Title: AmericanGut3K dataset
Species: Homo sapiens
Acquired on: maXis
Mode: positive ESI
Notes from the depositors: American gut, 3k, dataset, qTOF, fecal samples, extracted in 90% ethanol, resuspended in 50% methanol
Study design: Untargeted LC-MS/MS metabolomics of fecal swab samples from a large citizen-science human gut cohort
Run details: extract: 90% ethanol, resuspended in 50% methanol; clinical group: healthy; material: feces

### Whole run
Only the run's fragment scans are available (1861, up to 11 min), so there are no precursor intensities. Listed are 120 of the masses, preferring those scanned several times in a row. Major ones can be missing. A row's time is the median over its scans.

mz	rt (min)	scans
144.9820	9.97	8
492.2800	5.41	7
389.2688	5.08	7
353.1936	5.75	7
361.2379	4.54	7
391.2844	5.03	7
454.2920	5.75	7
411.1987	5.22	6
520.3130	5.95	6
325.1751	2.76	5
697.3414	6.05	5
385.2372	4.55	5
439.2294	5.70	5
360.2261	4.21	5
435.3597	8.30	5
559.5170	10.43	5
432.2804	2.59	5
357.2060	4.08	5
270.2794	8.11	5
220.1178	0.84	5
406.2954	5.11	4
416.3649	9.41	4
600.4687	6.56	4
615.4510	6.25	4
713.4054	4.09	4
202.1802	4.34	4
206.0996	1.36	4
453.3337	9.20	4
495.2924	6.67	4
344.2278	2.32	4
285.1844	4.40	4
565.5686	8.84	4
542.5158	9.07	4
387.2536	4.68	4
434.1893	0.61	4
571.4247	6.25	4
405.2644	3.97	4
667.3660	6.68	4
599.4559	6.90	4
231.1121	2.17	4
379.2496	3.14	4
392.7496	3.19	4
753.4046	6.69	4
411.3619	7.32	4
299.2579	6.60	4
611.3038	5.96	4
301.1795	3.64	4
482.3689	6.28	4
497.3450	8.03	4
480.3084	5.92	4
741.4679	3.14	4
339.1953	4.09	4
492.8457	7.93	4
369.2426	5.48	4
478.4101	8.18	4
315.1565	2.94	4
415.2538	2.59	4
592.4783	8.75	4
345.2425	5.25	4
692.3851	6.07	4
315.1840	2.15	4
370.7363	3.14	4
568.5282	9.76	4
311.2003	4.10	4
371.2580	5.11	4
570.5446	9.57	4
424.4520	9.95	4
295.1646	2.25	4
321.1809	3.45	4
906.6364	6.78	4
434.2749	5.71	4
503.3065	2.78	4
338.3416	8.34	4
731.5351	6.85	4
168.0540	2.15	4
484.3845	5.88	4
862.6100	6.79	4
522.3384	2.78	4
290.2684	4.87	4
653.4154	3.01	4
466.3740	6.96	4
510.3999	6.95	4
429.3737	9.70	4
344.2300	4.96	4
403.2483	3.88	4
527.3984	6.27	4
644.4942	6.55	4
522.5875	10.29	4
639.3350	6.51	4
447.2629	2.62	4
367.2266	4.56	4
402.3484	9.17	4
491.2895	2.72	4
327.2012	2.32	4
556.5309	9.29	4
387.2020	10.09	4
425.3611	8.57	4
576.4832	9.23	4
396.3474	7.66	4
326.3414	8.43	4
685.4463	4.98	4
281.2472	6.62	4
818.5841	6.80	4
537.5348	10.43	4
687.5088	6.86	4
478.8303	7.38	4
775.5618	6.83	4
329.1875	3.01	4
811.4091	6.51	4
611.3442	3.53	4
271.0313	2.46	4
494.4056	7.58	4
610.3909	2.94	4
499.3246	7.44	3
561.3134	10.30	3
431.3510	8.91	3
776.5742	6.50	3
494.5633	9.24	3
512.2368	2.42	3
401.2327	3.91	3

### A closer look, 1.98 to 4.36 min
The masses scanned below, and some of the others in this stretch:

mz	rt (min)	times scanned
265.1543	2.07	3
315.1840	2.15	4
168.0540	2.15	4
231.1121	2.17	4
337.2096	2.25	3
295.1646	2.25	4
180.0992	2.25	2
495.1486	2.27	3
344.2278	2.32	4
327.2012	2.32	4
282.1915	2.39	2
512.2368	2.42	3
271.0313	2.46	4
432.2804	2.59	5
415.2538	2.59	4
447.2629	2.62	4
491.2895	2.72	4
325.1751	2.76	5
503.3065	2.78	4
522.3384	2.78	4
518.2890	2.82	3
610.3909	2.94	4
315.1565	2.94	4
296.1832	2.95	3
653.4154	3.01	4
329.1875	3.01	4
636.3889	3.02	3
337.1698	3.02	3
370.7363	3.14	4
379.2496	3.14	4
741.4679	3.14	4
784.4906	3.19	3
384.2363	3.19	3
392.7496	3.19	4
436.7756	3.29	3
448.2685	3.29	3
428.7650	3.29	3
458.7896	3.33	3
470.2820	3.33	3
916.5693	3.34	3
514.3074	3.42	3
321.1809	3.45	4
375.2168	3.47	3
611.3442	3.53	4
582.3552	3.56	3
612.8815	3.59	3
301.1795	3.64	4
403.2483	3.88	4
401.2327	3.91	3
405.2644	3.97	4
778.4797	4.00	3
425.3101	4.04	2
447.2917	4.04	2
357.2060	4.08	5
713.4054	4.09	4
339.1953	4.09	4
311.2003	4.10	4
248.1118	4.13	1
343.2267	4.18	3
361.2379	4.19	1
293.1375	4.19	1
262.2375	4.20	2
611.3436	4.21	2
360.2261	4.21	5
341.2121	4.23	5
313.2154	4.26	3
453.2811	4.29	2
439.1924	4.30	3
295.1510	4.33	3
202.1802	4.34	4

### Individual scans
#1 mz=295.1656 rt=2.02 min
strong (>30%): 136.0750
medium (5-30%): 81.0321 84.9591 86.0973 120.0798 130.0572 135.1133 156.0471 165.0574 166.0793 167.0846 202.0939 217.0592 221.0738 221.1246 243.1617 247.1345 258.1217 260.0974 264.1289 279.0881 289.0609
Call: Tentative composition C15H23N2O4+. Class: Carboxylic acids and derivatives.
Peaks: 86.0973 C5H12N+; 120.0798 C8H10N+; 135.1133 C5H15N2O2+; 136.0750 C8H10NO+; 165.0574 C12H7N+•

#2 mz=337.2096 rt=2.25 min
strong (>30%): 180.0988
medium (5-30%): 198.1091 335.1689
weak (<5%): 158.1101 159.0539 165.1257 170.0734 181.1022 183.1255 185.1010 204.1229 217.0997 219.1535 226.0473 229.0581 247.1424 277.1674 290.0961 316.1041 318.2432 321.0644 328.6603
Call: Tentative composition C16H30N2NaO4+.
Peaks: 180.0988 C8H15NNaO2+; 198.1091 C8H17NNaO3+

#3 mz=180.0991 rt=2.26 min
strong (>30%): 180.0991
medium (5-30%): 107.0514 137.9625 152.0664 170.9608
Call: Tentative composition C8H15NNaO2+. A better scan would help confirm this.

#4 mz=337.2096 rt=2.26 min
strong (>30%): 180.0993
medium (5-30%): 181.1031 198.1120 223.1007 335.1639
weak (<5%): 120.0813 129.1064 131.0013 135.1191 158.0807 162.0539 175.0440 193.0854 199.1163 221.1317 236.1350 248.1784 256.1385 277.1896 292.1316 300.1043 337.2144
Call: Tentative composition C16H30N2NaO4+.
Peaks: 120.0813 C8H10N+; 180.0993 C8H15NNaO2+; 198.1120 C10H16NO3+

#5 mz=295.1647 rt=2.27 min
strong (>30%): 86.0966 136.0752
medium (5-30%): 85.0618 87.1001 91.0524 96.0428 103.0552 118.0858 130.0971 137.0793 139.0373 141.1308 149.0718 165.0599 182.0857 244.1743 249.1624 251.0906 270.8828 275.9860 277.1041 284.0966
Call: Ranked ion formulas (unconfirmed): C15H23N2O4+, score 0.65. If right, neutral C15H22N2O4, [M+H]+. Under C15H23N2O4+: peaks explained: 149.0718 C8H9N2O+, 136.0752 C8H10NO+, 118.0858 C5H12NO2+, 86.0966 C5H12N+. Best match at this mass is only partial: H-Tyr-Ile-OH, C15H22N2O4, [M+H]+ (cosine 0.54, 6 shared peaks).

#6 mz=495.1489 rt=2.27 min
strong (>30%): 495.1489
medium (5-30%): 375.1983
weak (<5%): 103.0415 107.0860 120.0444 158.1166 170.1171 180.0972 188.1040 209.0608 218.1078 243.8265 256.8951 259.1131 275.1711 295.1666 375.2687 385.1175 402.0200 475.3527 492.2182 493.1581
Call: Tentative composition C19H28KN4O9+. This ion alone may not settle the call.

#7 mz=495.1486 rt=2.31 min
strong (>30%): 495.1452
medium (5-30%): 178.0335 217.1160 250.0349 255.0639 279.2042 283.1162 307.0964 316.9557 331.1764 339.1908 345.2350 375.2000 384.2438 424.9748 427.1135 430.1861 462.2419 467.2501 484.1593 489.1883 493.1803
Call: Tentative composition C19H28KN4O9+. This ion alone may not settle the call.

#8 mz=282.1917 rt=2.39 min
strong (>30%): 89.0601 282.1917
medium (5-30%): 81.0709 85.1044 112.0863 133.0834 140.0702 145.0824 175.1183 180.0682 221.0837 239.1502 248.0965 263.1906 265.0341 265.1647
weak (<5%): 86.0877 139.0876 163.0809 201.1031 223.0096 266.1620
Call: Tentative composition C12H28NO6+. A better scan would help confirm this.

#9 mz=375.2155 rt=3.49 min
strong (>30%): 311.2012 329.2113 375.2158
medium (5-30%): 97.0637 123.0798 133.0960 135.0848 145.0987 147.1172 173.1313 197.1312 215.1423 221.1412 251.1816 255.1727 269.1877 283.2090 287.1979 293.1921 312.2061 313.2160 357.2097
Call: Likely formula C22H30O5 ([M+H]+, ion C22H31O5+).
Peaks: 97.0637 C6H9O+; 123.0798 C8H11O+; 147.1172 C11H15+; 173.1313 C13H17+; 197.1312 C15H17+; 215.1423 C15H19O+; 255.1727 C18H23O+; 311.2012 C21H27O2+ (CH2O2 + H2O lost); 313.2160 C21H29O2+ (CH2O3 lost); 329.2113 C21H29O3+ (CH2O2 lost); 375.2158 precursor
Ranked candidates for C22H30O5 [M+H]+: 0.07 CC(=O)C1(OC=O)CCC2C3CCC4=CC(=O)CCC4(C)C3(O)CCC21C; 0.04 CC12CCC(=O)C=C1CCC1C2CCC2(C)C1CCC2(O)C(=O)COC=O; 0.89 something else

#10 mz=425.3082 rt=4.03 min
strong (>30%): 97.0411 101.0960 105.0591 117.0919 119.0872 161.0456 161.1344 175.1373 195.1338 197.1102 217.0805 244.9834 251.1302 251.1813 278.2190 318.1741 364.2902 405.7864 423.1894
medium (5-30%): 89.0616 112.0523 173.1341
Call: Tentative composition C21H45O8+. A better scan would help confirm this. Some main peaks are unassigned, so the spectrum may be mixed.

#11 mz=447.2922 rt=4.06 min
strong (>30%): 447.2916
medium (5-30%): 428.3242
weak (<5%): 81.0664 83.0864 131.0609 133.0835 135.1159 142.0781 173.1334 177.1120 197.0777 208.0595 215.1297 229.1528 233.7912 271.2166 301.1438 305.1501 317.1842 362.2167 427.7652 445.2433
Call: Tentative composition C21H44NaO8+. This ion alone may not settle the call.

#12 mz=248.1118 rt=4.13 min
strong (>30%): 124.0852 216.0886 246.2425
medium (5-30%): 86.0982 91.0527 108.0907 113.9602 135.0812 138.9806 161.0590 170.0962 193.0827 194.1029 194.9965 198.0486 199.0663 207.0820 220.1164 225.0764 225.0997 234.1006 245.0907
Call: By mass alone: 170.0962 C12H12N+, 135.0812 C9H11O+.

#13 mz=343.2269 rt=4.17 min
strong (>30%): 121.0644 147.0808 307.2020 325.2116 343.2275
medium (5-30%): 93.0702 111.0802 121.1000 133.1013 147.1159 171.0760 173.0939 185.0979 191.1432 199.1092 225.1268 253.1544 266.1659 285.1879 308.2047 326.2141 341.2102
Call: The ion is C22H31O3+.

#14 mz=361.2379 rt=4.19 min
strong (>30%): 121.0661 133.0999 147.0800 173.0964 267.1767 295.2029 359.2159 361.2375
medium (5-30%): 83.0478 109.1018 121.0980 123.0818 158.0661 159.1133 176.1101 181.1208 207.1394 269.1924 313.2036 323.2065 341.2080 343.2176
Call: The ion is C22H33O4+. A better scan would help confirm this.

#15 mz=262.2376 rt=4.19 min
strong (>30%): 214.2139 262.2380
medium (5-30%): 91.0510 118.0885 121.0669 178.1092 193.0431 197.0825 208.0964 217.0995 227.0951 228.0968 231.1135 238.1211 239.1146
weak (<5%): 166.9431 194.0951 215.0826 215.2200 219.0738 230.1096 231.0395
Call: Tentative composition C14H32NO3+. A better scan would help confirm this.

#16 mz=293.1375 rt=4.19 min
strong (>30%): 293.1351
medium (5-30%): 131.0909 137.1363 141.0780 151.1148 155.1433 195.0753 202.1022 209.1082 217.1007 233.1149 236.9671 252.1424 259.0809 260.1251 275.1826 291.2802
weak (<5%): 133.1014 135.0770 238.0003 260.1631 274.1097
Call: Tentative composition C14H22NaO5+. A better scan would help confirm this.

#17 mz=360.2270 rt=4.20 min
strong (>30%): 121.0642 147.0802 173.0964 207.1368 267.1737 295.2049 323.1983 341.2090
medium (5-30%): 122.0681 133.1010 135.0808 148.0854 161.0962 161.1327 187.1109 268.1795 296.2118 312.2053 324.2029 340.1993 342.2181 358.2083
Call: Precursor loses CH2O2 + H2O to 296.2118. Ranked ion formulas (unconfirmed): C20H30N3O3+, score 0.75. If right, neutral C20H29N3O3, [M+H]+. Under C20H30N3O3+: fragments: 342.2181 C20H28N3O2+, 312.2053 C19H26N3O+, 296.2118 C19H26N3+, 267.1737 C19H23O+, 207.1368 C13H19O2+, 187.1109 C13H15O+, 173.0964 C12H13O+, 161.1327 C12H17+, 161.0962 C11H13O+, 147.0802 C10H11O+, 135.0808 C9H11O+, 133.1010 C10H13+, 121.0642 C8H9O+.

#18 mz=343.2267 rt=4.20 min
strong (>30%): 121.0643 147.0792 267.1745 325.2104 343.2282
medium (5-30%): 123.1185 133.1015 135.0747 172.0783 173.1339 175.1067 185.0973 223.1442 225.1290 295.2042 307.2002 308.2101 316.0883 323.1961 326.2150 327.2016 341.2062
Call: The ion is C22H31O3+.

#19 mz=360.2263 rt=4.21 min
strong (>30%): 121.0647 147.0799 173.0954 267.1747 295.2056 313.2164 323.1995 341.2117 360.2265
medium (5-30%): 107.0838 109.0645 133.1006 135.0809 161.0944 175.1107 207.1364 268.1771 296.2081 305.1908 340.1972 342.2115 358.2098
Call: By mass alone: 135.0809 C9H11O+, 133.1006 C10H13+.

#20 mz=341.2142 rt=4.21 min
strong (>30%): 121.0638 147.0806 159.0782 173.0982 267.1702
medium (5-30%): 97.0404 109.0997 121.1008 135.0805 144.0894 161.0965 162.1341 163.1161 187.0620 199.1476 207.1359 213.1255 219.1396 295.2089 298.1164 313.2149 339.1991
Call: Precursor loses CH2O2 to 295.2089. By mass alone: 121.1008 C9H13+, 97.0404 C4H5N2O+.

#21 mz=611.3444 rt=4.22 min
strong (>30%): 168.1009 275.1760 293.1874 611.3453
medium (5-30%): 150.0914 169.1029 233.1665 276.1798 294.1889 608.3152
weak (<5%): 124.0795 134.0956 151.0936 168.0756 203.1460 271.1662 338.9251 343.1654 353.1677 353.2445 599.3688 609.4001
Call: Likely formula C33H46N4O7 ([M+H]+, ion C33H47N4O7+). Class: Tetrapyrroles and derivatives. A better scan would help confirm this.
Peaks: 134.0956 C9H12N+; 150.0914 C9H12NO+; 168.0756 C7H10N3O2+; 168.1009 C9H14NO2+; 271.1662 C13H23N2O4+; 275.1760 C16H23N2O2+; 293.1874 C16H25N2O3+; 343.1654 C19H23N2O4+; 353.2445 C19H33N2O4+; 611.3453 precursor

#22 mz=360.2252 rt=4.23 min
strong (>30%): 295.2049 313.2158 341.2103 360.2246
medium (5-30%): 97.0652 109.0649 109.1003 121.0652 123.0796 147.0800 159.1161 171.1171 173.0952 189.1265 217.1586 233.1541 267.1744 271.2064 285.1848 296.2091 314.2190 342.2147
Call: By mass alone: 159.1161 C12H15+, 121.0652 C8H9O+, 109.1003 C8H13+, 109.0649 C7H9O+, 97.0652 C6H9O+.

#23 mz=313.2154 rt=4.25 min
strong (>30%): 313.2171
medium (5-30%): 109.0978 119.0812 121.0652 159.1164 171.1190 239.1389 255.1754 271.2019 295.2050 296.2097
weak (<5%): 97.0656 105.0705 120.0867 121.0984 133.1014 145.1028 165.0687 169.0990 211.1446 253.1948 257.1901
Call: The ion is C21H29O2+.

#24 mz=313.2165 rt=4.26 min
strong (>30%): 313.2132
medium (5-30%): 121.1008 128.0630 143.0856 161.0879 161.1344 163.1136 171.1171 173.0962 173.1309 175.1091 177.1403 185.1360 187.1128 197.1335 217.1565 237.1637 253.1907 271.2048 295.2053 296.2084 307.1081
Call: Precursor loses H2O to 295.2053, C2H2O to 271.2048. By mass alone: 171.1171 C13H15+, 143.0856 C11H11+, 121.1008 C9H13+.

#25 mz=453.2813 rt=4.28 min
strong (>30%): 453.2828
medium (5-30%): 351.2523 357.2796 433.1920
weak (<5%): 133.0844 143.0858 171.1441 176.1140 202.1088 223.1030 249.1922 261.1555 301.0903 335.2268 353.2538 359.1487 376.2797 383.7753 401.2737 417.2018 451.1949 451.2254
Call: By mass alone: 143.0858 C11H11+.

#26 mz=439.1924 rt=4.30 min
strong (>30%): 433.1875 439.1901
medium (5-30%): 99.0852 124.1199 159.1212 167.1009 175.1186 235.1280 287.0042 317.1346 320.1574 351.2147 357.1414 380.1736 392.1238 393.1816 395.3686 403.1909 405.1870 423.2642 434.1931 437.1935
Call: Tentative composition C20H32NaO9+. A better scan would help confirm this.

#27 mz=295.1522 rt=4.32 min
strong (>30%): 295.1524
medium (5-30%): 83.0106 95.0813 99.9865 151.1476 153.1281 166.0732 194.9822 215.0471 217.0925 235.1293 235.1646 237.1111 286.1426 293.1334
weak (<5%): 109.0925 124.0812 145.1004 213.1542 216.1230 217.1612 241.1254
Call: Tentative composition C14H24NaO5+.

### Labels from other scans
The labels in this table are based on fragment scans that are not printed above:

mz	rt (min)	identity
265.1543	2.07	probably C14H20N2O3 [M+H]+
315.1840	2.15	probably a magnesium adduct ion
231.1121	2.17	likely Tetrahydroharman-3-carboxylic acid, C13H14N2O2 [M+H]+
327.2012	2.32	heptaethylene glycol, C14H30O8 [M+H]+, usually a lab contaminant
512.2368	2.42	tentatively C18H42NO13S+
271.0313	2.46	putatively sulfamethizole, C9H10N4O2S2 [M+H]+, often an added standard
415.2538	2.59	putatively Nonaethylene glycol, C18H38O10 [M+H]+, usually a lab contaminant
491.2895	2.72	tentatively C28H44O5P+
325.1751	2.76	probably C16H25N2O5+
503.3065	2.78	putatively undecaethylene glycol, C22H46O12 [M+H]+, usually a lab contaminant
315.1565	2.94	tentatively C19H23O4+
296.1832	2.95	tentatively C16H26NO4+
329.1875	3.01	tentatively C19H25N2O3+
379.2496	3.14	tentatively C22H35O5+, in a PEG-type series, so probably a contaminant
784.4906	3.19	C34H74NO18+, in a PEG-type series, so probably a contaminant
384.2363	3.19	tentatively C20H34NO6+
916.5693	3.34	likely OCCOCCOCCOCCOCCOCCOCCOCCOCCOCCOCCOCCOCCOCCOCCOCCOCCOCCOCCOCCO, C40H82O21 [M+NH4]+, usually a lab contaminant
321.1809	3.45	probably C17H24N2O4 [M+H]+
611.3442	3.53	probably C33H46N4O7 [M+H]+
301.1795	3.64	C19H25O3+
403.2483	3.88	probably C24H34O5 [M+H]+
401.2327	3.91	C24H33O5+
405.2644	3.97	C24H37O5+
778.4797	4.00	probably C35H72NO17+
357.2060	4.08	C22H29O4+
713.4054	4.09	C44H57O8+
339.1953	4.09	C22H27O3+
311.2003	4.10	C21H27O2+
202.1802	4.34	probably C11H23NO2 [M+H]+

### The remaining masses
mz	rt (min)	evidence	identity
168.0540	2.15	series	probably a PEG-type polymer or detergent, in a series 44.026 Da apart in neutral mass
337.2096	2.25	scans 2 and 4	tentatively C16H30N2NaO4+
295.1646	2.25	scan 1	tentatively C15H23N2O4+
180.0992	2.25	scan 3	tentatively C8H15NNaO2+
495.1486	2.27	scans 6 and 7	tentatively C19H28KN4O9+
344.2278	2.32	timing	probably [M+NH4]+ of the molecule that gives 327.2012 (heptaethylene glycol), usually a lab contaminant
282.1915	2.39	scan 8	tentatively C12H28NO6+
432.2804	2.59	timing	probably [M+NH4]+ of the molecule that gives 415.2538 (putatively Nonaethylene glycol), usually a lab contaminant
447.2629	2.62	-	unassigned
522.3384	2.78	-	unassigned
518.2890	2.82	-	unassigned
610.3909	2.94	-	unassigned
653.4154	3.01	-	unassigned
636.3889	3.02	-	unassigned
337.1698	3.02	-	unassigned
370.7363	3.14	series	probably a PEG-type polymer or detergent, in a series 44.026 Da apart in neutral mass
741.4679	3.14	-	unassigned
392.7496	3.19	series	probably a PEG-type polymer or detergent, in a series 44.026 Da apart in neutral mass
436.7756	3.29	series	probably a PEG-type polymer or detergent, in a series 44.026 Da apart in neutral mass
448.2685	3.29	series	probably a PEG-type polymer or detergent, in a series 44.026 Da apart in neutral mass
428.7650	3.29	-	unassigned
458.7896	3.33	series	probably a PEG-type polymer or detergent, in a series 44.026 Da apart in neutral mass
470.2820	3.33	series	probably a PEG-type polymer or detergent, in a series 44.026 Da apart in neutral mass
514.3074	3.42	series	probably a PEG-type polymer or detergent, in a series 44.026 Da apart in neutral mass
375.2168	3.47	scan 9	probably C22H30O5 [M+H]+
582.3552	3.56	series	probably a PEG-type polymer or detergent, in a series 44.026 Da apart in neutral mass
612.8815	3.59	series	probably a PEG-type polymer or detergent, in a series 44.026 Da apart in neutral mass
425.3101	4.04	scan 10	tentatively C21H45O8+ (the spectrum may be mixed)
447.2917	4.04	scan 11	tentatively C21H44NaO8+
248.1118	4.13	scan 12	unassigned
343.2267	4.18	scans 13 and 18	probably C22H31O3+
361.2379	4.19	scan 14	probably C22H33O4+
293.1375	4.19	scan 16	tentatively C14H22NaO5+
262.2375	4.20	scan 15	tentatively C14H32NO3+
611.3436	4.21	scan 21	probably C33H46N4O7 [M+H]+
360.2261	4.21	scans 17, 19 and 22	unassigned
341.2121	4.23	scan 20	unassigned
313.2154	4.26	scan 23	probably C21H29O2+
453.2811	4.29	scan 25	unassigned
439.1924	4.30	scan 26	tentatively C20H32NaO9+
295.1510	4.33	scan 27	tentatively C14H24NaO5+

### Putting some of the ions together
- At 2.32 min, 2 masses probably come from one molecule, heptaethylene glycol (C14H30O8), usually a lab contaminant: 327.2012 [M+H]+ and 344.2278 [M+NH4]+.
- At 2.59 min, 2 masses probably come from one molecule, putatively Nonaethylene glycol (C18H38O10), usually a lab contaminant: 415.2538 [M+H]+ and 432.2804 [M+NH4]+.